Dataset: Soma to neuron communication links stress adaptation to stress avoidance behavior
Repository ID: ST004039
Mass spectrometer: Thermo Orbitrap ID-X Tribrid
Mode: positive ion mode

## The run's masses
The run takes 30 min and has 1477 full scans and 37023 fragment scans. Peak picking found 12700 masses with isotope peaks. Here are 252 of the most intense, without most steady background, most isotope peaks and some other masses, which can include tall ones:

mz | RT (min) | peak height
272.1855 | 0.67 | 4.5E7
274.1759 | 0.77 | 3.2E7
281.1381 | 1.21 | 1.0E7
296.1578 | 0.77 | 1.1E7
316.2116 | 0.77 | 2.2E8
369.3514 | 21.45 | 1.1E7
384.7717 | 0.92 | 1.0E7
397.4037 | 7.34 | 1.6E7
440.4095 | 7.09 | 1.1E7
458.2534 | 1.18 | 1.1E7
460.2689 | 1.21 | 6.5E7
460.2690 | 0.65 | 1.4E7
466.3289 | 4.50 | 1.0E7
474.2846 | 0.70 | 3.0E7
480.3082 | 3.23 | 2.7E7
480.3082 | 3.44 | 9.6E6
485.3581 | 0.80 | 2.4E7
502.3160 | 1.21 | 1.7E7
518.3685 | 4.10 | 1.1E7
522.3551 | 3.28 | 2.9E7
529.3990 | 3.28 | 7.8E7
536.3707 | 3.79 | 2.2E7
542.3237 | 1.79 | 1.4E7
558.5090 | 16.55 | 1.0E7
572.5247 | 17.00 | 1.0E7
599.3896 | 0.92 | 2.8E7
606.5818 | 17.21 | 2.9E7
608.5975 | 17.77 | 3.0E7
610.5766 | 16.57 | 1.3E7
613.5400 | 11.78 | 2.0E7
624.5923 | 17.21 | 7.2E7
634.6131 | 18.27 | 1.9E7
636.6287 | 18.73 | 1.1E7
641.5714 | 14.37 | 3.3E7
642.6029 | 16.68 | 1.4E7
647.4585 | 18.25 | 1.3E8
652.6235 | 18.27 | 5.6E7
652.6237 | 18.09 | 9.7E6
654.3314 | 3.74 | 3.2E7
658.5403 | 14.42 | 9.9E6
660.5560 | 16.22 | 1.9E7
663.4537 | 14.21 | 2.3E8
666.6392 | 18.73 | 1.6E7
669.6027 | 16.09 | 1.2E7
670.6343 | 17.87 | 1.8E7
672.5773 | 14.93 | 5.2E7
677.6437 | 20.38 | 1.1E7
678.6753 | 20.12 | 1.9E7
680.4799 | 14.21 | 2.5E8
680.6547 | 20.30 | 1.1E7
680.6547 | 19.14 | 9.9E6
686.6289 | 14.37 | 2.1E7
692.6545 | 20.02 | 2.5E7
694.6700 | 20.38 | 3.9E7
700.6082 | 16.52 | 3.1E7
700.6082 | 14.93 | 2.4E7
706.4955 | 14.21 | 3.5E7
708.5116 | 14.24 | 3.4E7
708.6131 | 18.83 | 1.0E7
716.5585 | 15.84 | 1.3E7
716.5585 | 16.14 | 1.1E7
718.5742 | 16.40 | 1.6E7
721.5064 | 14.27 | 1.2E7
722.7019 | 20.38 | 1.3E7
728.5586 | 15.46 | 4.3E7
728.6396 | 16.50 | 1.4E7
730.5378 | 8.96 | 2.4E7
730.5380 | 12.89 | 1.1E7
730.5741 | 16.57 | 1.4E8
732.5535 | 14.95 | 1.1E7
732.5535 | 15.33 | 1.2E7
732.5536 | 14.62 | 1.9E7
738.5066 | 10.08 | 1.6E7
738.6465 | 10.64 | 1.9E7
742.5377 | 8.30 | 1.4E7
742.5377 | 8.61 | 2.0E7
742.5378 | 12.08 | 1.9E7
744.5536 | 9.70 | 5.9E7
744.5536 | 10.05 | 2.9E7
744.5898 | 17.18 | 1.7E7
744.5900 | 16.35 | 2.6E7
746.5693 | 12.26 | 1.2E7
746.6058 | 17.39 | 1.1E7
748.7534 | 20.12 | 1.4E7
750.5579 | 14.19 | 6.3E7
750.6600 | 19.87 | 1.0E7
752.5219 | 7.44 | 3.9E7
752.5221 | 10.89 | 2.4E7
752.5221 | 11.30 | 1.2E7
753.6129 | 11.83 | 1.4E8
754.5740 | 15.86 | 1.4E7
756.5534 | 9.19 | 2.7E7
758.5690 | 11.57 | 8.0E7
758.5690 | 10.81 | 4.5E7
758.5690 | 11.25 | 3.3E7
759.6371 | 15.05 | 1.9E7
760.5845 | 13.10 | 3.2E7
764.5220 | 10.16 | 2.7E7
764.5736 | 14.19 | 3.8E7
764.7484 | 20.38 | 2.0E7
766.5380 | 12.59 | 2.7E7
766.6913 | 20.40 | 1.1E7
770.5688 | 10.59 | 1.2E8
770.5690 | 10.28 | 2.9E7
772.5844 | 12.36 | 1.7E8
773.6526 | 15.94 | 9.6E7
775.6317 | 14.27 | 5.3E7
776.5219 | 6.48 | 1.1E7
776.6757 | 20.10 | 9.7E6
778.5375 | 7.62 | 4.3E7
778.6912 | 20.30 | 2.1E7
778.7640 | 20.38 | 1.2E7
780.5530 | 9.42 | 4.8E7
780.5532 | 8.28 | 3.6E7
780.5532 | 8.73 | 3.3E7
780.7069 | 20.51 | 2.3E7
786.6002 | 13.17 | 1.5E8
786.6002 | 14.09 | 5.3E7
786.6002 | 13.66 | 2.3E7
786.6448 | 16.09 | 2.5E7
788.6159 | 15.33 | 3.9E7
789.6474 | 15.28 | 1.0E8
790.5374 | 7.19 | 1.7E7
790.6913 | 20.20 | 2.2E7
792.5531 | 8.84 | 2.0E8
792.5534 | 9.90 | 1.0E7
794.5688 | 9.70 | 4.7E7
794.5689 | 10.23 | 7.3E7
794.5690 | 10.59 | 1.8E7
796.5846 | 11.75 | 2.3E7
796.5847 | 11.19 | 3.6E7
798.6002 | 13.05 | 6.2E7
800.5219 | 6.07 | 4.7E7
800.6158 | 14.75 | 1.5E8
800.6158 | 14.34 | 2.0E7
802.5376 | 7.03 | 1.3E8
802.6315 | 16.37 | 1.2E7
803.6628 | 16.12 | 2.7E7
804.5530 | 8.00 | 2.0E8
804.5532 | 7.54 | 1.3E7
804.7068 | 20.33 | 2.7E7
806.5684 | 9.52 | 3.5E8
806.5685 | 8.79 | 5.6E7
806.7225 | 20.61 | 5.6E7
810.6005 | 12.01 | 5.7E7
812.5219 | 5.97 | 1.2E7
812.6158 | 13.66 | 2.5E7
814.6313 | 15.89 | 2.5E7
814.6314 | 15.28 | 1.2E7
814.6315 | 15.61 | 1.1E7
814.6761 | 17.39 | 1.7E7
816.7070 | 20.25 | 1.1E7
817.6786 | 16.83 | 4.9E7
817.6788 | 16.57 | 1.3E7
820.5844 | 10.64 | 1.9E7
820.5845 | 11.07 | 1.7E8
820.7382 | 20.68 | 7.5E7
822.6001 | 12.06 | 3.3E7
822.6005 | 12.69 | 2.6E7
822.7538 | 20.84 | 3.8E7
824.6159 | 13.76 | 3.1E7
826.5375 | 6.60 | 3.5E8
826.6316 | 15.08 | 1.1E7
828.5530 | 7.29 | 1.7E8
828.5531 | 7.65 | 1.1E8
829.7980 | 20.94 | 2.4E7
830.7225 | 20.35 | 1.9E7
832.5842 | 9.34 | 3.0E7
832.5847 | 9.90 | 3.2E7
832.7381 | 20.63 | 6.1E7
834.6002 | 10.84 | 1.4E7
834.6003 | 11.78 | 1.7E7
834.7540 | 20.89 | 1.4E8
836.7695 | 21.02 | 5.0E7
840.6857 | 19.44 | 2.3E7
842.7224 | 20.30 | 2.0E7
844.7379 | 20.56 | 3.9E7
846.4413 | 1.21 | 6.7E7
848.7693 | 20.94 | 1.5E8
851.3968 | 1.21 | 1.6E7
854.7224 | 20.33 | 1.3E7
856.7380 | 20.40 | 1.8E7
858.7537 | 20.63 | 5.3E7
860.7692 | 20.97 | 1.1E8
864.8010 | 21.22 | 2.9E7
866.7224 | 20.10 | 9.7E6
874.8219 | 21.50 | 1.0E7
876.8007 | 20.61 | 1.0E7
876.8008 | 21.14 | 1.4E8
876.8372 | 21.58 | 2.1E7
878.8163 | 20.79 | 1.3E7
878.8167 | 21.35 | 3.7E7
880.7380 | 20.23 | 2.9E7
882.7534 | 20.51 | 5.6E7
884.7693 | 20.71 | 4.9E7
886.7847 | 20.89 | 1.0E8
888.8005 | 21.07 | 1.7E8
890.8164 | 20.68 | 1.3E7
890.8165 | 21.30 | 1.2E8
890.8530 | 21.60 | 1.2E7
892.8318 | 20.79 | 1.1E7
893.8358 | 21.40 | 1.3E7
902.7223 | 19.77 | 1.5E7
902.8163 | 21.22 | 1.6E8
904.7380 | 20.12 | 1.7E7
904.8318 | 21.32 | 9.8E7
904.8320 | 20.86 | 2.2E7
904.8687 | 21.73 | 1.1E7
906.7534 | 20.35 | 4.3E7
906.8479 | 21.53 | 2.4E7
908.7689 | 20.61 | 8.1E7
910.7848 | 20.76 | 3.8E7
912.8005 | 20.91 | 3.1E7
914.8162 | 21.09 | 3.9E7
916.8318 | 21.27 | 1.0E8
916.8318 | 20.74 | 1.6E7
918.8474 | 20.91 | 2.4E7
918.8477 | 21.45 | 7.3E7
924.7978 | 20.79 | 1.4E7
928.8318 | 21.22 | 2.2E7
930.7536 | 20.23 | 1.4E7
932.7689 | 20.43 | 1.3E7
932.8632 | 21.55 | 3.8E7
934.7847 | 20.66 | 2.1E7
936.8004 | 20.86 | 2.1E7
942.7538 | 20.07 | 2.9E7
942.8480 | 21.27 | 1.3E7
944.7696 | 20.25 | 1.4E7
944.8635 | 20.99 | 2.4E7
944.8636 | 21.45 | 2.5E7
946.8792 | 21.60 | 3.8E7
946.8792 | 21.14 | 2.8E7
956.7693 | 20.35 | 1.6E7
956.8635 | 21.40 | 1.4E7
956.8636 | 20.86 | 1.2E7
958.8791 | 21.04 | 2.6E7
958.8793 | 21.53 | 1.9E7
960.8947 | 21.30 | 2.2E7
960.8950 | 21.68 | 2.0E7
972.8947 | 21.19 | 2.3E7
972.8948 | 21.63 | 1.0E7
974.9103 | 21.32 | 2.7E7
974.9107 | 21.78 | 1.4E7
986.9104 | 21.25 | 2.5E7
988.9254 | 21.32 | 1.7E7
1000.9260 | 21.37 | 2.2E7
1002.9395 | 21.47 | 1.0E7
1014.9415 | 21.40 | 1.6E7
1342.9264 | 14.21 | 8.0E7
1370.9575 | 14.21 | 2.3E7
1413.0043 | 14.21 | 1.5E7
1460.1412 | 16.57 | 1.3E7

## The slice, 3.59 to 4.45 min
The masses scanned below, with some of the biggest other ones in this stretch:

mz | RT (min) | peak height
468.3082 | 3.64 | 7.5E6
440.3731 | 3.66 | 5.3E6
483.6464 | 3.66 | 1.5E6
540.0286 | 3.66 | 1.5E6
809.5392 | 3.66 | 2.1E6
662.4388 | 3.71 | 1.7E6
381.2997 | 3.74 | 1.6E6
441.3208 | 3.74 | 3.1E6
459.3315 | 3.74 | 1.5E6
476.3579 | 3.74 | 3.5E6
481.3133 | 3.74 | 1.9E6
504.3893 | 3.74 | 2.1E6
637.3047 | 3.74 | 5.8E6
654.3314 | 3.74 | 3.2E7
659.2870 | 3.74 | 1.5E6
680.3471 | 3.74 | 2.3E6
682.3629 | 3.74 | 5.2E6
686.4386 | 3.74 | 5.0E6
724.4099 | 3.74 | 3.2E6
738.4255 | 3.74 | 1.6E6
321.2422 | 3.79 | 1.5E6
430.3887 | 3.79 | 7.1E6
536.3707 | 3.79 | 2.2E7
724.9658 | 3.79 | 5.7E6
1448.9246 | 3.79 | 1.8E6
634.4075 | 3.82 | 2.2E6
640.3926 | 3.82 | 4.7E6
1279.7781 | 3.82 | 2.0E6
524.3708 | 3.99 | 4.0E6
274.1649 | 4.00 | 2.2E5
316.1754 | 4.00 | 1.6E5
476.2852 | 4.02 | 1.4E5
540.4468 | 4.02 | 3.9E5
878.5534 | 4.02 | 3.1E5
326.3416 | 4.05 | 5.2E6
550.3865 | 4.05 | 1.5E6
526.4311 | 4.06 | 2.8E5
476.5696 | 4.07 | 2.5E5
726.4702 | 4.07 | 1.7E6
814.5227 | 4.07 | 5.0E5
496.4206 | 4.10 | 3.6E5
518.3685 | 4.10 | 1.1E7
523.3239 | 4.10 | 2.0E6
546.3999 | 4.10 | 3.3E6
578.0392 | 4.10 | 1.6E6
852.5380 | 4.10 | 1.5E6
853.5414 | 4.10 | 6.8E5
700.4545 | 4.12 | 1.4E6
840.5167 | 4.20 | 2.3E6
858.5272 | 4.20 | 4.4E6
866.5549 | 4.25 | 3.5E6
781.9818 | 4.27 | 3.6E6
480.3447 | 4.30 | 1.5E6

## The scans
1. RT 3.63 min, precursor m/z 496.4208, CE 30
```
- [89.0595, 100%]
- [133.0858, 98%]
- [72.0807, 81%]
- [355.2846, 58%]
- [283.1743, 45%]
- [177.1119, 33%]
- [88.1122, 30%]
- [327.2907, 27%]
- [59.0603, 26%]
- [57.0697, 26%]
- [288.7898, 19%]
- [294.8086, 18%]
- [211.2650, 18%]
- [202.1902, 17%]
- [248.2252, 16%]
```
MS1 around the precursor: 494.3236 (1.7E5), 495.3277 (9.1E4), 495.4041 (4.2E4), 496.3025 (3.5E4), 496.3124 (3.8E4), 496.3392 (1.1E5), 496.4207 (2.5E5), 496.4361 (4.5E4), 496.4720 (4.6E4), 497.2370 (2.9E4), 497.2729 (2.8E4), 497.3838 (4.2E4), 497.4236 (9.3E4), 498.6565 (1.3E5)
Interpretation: Tentative composition C26H58NO7+. This scan alone may not settle the call. Confidence 0.90. The spectrum may be mixed.
Fragment ions: m/z 57.0697 C4H9+ | m/z 283.1743 C12H27O7+

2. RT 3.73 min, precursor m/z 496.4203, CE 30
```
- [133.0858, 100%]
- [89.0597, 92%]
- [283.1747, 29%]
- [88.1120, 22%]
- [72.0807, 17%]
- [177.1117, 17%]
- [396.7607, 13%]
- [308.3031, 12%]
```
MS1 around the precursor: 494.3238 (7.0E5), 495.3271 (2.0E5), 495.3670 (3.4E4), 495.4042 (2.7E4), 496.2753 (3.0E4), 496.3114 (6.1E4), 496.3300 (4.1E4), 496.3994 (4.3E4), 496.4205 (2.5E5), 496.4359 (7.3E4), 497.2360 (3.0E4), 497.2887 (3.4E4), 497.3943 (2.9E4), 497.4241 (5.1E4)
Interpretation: The ion is C26H58NO7+. Confidence 0.92.
Fragment ions: m/z 283.1747 C12H27O7+

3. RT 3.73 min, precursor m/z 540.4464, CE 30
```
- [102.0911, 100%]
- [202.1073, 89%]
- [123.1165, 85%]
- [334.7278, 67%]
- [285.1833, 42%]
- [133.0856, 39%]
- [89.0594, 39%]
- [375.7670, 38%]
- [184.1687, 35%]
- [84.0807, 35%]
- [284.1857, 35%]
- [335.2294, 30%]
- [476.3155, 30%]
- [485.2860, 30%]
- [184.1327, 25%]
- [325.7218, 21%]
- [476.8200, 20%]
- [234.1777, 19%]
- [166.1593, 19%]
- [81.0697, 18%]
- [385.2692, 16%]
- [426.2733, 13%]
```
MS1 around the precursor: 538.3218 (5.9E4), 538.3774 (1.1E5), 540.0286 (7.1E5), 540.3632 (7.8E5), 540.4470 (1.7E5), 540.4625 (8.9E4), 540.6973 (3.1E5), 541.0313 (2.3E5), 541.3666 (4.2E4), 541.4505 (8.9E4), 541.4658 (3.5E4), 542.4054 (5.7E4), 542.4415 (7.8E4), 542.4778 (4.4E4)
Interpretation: The ion is C28H62NO8+. This scan alone may not settle the call. Confidence 0.97. The spectrum may be mixed.
Fragment ions: m/z 81.0697 C6H9+ | m/z 123.1165 C9H15+ | m/z 166.1593 C11H20N+ | m/z 184.1327 C10H18NO2+ | m/z 184.1687 C11H22NO+ | m/z 202.1073 C9H16NO4+ | m/z 284.1857 C15H26NO4+

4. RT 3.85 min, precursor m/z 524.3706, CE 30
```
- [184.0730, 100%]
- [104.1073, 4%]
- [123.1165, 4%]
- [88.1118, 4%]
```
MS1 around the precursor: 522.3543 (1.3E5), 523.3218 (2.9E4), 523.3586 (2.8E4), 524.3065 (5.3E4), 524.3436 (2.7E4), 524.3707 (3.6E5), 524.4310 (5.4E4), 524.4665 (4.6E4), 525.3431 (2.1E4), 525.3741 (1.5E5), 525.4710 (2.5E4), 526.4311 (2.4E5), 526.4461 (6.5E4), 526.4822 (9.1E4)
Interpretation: Fragments are those of a lysophosphatidylcholine. Mass fits LPC 18:0, C26H54NO7P, as [M+H]+. Branching and the place of the chain on the backbone are not determined.
Fragment ions: m/z 104.1073 C5H14NO+ | m/z 184.0730 C5H15NO4P+

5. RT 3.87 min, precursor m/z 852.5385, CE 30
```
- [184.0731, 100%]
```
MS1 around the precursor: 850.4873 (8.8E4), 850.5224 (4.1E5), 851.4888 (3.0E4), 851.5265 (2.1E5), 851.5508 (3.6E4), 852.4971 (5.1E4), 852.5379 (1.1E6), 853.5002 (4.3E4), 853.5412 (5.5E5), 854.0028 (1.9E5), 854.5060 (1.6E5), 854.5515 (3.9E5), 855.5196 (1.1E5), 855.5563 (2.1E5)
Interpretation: Tentative composition C46H79NO11P+. Confidence 0.81.
Fragment ions: m/z 184.0731 C5H15NO4P+

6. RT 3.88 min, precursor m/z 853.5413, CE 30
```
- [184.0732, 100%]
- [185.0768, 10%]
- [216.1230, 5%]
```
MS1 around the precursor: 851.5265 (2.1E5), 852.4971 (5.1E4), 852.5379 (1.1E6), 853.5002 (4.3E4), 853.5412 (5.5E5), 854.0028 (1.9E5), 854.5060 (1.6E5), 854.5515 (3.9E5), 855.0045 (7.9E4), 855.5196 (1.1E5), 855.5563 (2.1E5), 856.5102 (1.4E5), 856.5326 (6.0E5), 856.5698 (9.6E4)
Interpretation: Tentative composition C46H79NO11P+. Confidence 0.79. Class: Glycerophospholipids. What was isolated is the M+1 isotope of that ion.

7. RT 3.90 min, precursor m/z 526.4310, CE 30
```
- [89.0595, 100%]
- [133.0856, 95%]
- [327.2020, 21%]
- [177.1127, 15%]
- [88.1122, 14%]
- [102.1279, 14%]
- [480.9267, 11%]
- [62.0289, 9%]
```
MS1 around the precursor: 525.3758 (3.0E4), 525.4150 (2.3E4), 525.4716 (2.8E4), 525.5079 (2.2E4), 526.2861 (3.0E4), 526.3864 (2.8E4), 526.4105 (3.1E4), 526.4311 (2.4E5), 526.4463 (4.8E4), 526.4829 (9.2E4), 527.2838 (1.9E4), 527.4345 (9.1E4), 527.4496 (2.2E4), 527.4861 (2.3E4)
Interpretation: Ion C27H60NO8+, likely [M+NH4]+ of C27H56O8; structure open. Confidence 0.96. Class: Organooxygen compounds.
Possible structures for C27H56O8 [M+NH4]+ (probability): CCCCCCCCCCCCCOCCOCCOCCOCCOCCOCCOCCO 0.19 | CCCCCCCCCCCC(C)OCCOCCOCCOCCOCCOCCOCCO (in silico) 0.10 | other 0.71

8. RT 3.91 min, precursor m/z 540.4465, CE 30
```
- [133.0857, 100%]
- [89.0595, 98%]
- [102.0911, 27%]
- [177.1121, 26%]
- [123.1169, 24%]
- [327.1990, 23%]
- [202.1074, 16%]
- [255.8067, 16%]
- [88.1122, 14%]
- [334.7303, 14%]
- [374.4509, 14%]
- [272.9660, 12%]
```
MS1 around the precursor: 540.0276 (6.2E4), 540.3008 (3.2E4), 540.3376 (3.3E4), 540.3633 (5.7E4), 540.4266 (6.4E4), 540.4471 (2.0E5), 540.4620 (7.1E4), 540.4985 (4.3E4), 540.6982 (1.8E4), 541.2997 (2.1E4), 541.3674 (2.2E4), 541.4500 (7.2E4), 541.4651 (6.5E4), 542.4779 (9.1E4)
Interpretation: The ion is C28H62NO8+. Confidence 0.99.
Fragment ions: m/z 123.1169 C9H15+ | m/z 202.1074 C9H16NO4+

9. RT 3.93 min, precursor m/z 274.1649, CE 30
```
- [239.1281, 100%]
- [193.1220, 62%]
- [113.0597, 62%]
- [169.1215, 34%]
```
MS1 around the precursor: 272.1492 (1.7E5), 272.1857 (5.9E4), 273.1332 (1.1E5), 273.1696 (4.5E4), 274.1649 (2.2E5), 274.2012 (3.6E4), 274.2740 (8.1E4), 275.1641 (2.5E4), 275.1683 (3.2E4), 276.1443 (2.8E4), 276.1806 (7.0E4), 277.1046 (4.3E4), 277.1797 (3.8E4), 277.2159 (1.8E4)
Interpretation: The ion is C13H24NO5+. Confidence 0.98.
Fragment ions: m/z 113.0597 C6H9O2+ loss of C7H15NO3 | m/z 169.1215 C10H17O2+ loss of C3H7NO3 | m/z 193.1220 C12H17O2+ | m/z 239.1281 C13H19O4+ loss of H2O + NH3

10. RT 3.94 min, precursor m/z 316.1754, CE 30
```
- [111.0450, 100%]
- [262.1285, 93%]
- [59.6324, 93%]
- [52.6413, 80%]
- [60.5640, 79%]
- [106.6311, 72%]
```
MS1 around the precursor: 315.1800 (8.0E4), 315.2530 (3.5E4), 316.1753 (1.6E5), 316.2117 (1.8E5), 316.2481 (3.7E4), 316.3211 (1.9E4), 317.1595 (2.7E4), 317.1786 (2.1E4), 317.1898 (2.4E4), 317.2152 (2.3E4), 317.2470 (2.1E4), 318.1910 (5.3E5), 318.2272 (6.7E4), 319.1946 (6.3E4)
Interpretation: Tentative composition C15H26NO6+. This scan alone may not settle the call. The spectrum may be mixed.

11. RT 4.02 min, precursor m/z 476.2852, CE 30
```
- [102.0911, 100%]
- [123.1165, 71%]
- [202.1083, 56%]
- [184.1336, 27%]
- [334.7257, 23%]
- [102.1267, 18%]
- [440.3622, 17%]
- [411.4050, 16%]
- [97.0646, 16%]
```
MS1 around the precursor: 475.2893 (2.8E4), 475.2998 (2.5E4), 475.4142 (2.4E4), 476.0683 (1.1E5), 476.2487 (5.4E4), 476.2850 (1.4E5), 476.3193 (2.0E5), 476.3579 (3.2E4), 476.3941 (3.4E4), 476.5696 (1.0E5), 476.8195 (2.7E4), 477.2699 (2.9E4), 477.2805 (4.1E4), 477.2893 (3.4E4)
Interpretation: By mass alone: 123.1165 C9H15+, 102.0911 C5H12NO+, 97.0646 C6H9O+. The spectrum may be mixed.

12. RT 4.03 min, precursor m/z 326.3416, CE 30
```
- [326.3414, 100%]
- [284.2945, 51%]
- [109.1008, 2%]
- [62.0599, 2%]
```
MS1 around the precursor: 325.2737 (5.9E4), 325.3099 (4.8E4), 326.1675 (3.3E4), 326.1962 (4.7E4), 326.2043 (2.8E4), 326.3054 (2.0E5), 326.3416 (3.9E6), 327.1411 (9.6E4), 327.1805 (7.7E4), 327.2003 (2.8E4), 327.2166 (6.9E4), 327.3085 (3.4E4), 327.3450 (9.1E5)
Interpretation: Ion C21H44NO+, likely [M+H]+ of C21H43NO; structure open. Confidence 0.87.
Possible structures for C21H43NO [M+H]+ (probability): N-propan-2-yloctadecanamide, CCCCCCCCCCCCCCCCCC(=O)NC(C)C 0.22 | other 0.78
Fragment ions: m/z 284.2945 C18H38NO+ loss of C3H6 | m/z 326.3414 precursor

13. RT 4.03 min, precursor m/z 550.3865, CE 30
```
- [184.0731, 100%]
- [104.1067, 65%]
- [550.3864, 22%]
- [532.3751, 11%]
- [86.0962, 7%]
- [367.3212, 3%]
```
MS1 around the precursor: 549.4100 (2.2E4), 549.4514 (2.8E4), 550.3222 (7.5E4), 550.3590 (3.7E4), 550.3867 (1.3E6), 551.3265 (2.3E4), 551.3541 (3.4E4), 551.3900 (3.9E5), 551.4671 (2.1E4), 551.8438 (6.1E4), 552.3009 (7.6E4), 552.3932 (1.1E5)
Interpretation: Level 3: LPC 20:1 | C28H56NO7P | [M+H]+.
Fragment ions: m/z 86.0962 C5H12N+ | m/z 104.1067 C5H14NO+ | m/z 184.0731 C5H15NO4P+ | m/z 532.3751 C28H55NO6P+ loss of H2O | m/z 550.3864 precursor

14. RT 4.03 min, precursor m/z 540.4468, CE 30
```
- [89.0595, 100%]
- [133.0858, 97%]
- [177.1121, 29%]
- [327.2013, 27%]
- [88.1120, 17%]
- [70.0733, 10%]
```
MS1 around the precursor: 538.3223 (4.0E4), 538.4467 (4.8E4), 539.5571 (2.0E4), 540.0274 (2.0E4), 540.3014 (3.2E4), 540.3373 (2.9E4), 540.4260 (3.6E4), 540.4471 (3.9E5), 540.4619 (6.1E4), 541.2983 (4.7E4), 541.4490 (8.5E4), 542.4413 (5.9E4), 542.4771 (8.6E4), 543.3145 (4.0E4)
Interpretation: Tentatively CCCCCCCCCCCCCCOCCOCCOCCOCCOCCOCCOCCO or a related isomer (C28H58O8, [M+NH4]+). Confidence 0.60.
Fragment ions: m/z 327.2013 C14H31O8+

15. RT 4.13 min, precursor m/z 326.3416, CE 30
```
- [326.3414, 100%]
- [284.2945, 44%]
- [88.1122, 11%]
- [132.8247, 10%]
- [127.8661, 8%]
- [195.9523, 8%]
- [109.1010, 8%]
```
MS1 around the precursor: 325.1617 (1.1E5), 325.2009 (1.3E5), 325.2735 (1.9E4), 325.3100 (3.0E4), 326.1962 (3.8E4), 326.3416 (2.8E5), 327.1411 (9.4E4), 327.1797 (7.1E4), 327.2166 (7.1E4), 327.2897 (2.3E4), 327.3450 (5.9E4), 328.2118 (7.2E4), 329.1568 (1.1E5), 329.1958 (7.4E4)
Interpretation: The ion is C21H44NO+. Confidence 0.93.
Fragment ions: m/z 88.1122 C5H14N+ | m/z 109.1010 C8H13+ | m/z 284.2945 C18H38NO+ loss of C3H6 | m/z 326.3414 precursor

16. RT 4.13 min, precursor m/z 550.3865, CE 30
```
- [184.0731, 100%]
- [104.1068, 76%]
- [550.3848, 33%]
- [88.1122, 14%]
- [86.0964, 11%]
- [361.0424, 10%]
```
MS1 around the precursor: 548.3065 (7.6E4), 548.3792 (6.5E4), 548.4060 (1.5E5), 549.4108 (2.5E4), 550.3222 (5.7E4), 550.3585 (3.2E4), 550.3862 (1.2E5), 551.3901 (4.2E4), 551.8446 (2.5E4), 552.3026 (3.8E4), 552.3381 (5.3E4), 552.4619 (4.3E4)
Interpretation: [M+H]+ of LPC 20:1, C28H56NO7P (rule-based lipid annotation). Double-bond position and branching are not determined.
Fragment ions: m/z 86.0964 C5H12N+ | m/z 88.1122 C5H14N+ | m/z 104.1068 C5H14NO+ | m/z 184.0731 C5H15NO4P+ | m/z 550.3848 precursor

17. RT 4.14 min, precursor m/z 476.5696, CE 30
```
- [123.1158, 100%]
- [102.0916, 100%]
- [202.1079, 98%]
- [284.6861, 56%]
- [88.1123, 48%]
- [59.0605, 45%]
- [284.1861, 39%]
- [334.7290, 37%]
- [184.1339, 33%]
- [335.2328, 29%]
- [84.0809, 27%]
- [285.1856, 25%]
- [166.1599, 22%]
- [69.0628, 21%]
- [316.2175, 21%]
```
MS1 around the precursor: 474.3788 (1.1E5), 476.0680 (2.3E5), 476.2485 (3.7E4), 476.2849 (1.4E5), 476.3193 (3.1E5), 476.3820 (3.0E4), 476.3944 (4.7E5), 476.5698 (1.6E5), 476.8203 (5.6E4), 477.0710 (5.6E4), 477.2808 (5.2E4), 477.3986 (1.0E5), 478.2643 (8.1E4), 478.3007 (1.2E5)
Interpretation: By mass alone: 102.0916 C5H12NO+, 88.1123 C5H14N+, 84.0809 C5H10N+, 59.0605 C2H7N2+. Often a marker: 84.0809 (lysine or pipecolate immonium); isomers are possible. The spectrum may be mixed.

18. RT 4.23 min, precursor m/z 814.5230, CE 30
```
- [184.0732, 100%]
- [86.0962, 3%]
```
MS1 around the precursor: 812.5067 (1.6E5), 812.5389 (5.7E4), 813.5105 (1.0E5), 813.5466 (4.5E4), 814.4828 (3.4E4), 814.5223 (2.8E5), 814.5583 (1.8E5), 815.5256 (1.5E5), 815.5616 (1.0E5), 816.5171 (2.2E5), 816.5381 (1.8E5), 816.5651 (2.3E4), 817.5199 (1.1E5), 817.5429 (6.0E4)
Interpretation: Tentative composition C43H77NO11P+. Confidence 0.68. Class: Glycerophospholipids.
Fragment ions: m/z 184.0732 C5H15NO4P+

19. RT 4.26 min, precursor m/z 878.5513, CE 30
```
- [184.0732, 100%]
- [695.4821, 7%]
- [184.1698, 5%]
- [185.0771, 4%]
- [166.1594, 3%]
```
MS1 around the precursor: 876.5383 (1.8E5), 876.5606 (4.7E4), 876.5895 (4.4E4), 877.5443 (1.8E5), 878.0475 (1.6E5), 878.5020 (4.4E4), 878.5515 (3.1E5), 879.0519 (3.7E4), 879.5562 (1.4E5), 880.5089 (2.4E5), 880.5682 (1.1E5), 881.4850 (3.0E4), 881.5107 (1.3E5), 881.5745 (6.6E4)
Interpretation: Tentative composition C48H81NO11P+. Confidence 0.58.
Fragment ions: m/z 184.0732 C5H15NO4P+ | m/z 184.1698 C11H22NO+

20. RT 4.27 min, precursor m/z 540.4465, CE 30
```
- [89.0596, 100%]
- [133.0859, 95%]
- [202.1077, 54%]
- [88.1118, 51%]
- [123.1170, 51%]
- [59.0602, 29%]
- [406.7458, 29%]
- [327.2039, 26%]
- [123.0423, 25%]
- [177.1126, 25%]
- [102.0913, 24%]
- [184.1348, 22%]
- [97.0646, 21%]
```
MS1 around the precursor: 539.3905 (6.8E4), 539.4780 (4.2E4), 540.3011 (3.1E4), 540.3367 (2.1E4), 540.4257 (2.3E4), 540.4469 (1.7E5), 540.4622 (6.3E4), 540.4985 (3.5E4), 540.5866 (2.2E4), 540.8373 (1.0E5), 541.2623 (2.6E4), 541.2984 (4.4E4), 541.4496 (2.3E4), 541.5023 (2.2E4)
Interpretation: The ion is C28H62NO8+. This scan alone may not settle the call. Confidence 0.97. The spectrum may be mixed.
Fragment ions: m/z 97.0646 C6H9O+ | m/z 123.1170 C9H15+ | m/z 202.1077 C9H16NO4+

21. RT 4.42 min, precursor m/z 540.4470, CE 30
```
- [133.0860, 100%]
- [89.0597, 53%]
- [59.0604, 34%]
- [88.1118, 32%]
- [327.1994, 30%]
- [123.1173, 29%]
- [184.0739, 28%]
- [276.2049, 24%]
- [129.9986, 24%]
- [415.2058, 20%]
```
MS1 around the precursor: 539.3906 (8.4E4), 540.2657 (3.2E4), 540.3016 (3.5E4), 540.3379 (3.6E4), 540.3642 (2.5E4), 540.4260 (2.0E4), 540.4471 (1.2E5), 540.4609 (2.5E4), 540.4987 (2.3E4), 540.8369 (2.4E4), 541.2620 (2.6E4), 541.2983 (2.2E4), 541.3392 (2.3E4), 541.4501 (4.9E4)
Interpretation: Tentative composition C28H62NO8+. Confidence 0.55. The spectrum may be mixed.
Fragment ions: m/z 123.1173 C9H15+

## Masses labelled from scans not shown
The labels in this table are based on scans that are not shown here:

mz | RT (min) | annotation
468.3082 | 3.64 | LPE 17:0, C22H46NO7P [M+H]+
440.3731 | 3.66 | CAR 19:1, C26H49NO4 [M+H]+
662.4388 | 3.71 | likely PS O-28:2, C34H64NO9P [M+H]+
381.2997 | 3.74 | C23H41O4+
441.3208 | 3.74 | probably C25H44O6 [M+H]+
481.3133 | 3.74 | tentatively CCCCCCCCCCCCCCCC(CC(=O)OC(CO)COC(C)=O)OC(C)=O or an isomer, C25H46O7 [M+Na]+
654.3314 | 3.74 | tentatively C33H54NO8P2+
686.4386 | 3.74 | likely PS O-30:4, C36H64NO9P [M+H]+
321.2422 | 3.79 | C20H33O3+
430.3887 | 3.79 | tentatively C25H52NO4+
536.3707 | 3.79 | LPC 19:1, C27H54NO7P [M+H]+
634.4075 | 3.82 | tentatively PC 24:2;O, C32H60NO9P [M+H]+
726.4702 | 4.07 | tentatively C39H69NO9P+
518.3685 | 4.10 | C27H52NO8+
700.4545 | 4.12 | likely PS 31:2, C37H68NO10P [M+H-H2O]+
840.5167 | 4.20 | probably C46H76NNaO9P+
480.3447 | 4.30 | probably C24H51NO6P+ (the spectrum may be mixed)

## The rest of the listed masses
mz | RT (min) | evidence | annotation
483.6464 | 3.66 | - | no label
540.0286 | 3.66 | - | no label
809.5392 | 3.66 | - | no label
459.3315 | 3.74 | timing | probably [M+H]+ of the molecule that gives 481.3133 (C25H46O7)
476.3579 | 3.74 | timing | probably [M+NH4]+ of the molecule that gives 481.3133 (C25H46O7)
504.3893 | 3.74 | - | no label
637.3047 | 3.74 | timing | probably [M+H]+ of the molecule that gives 654.3314 (tentatively C33H50O8P2)
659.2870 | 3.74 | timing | probably [M+Na]+ of the molecule that gives 654.3314 (tentatively C33H50O8P2)
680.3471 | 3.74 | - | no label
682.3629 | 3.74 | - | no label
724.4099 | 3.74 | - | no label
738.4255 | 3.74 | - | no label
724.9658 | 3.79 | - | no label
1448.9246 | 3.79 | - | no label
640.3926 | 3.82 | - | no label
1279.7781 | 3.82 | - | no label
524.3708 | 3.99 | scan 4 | LPC 18:0, C26H54NO7P [M+H]+
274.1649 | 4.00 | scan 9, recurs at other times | C13H24NO5+ (perhaps background, or a peak's tail)
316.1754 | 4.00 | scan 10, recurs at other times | tentatively C15H26NO6+ (the spectrum may be mixed) (perhaps background, or a peak's tail)
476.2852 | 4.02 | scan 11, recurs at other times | no label (perhaps background, or a peak's tail)
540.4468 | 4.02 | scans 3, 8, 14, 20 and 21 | tentatively CCCCCCCCCCCCCCOCCOCCOCCOCCOCCOCCOCCO or an isomer, C28H58O8 [M+NH4]+, usually a lab contaminant
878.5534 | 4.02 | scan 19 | tentatively C48H81NO11P+
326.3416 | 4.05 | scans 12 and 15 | probably C21H43NO [M+H]+
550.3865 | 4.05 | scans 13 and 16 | LPC 20:1, C28H56NO7P [M+H]+
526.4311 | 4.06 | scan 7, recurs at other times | probably C27H56O8 [M+NH4]+ (perhaps background, or a peak's tail)
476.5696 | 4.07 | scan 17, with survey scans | probably an isotope peak of 476.0680
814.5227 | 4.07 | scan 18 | tentatively C43H77NO11P+
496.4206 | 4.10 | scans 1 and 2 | tentatively C26H58NO7+ (the spectrum may be mixed)
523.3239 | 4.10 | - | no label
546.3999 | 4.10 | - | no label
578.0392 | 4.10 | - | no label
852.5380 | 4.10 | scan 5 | tentatively C46H79NO11P+
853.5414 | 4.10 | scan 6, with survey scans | probably an isotope peak of 852.5380
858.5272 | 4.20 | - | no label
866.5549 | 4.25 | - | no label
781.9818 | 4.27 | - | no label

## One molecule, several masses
- At 3.74 min, 3 masses probably come from one molecule, tentatively CCCCCCCCCCCCCCCC(CC(=O)OC(CO)COC(C)=O)OC(C)=O or an isomer (C25H46O7): 481.3133 [M+Na]+, 459.3315 [M+H]+ and 476.3579 [M+NH4]+.
- At 3.74 min, 3 masses probably come from one molecule, C33H50O8P2: 654.3314 [M+NH4]+, 637.3047 [M+H]+ and 659.2870 [M+Na]+.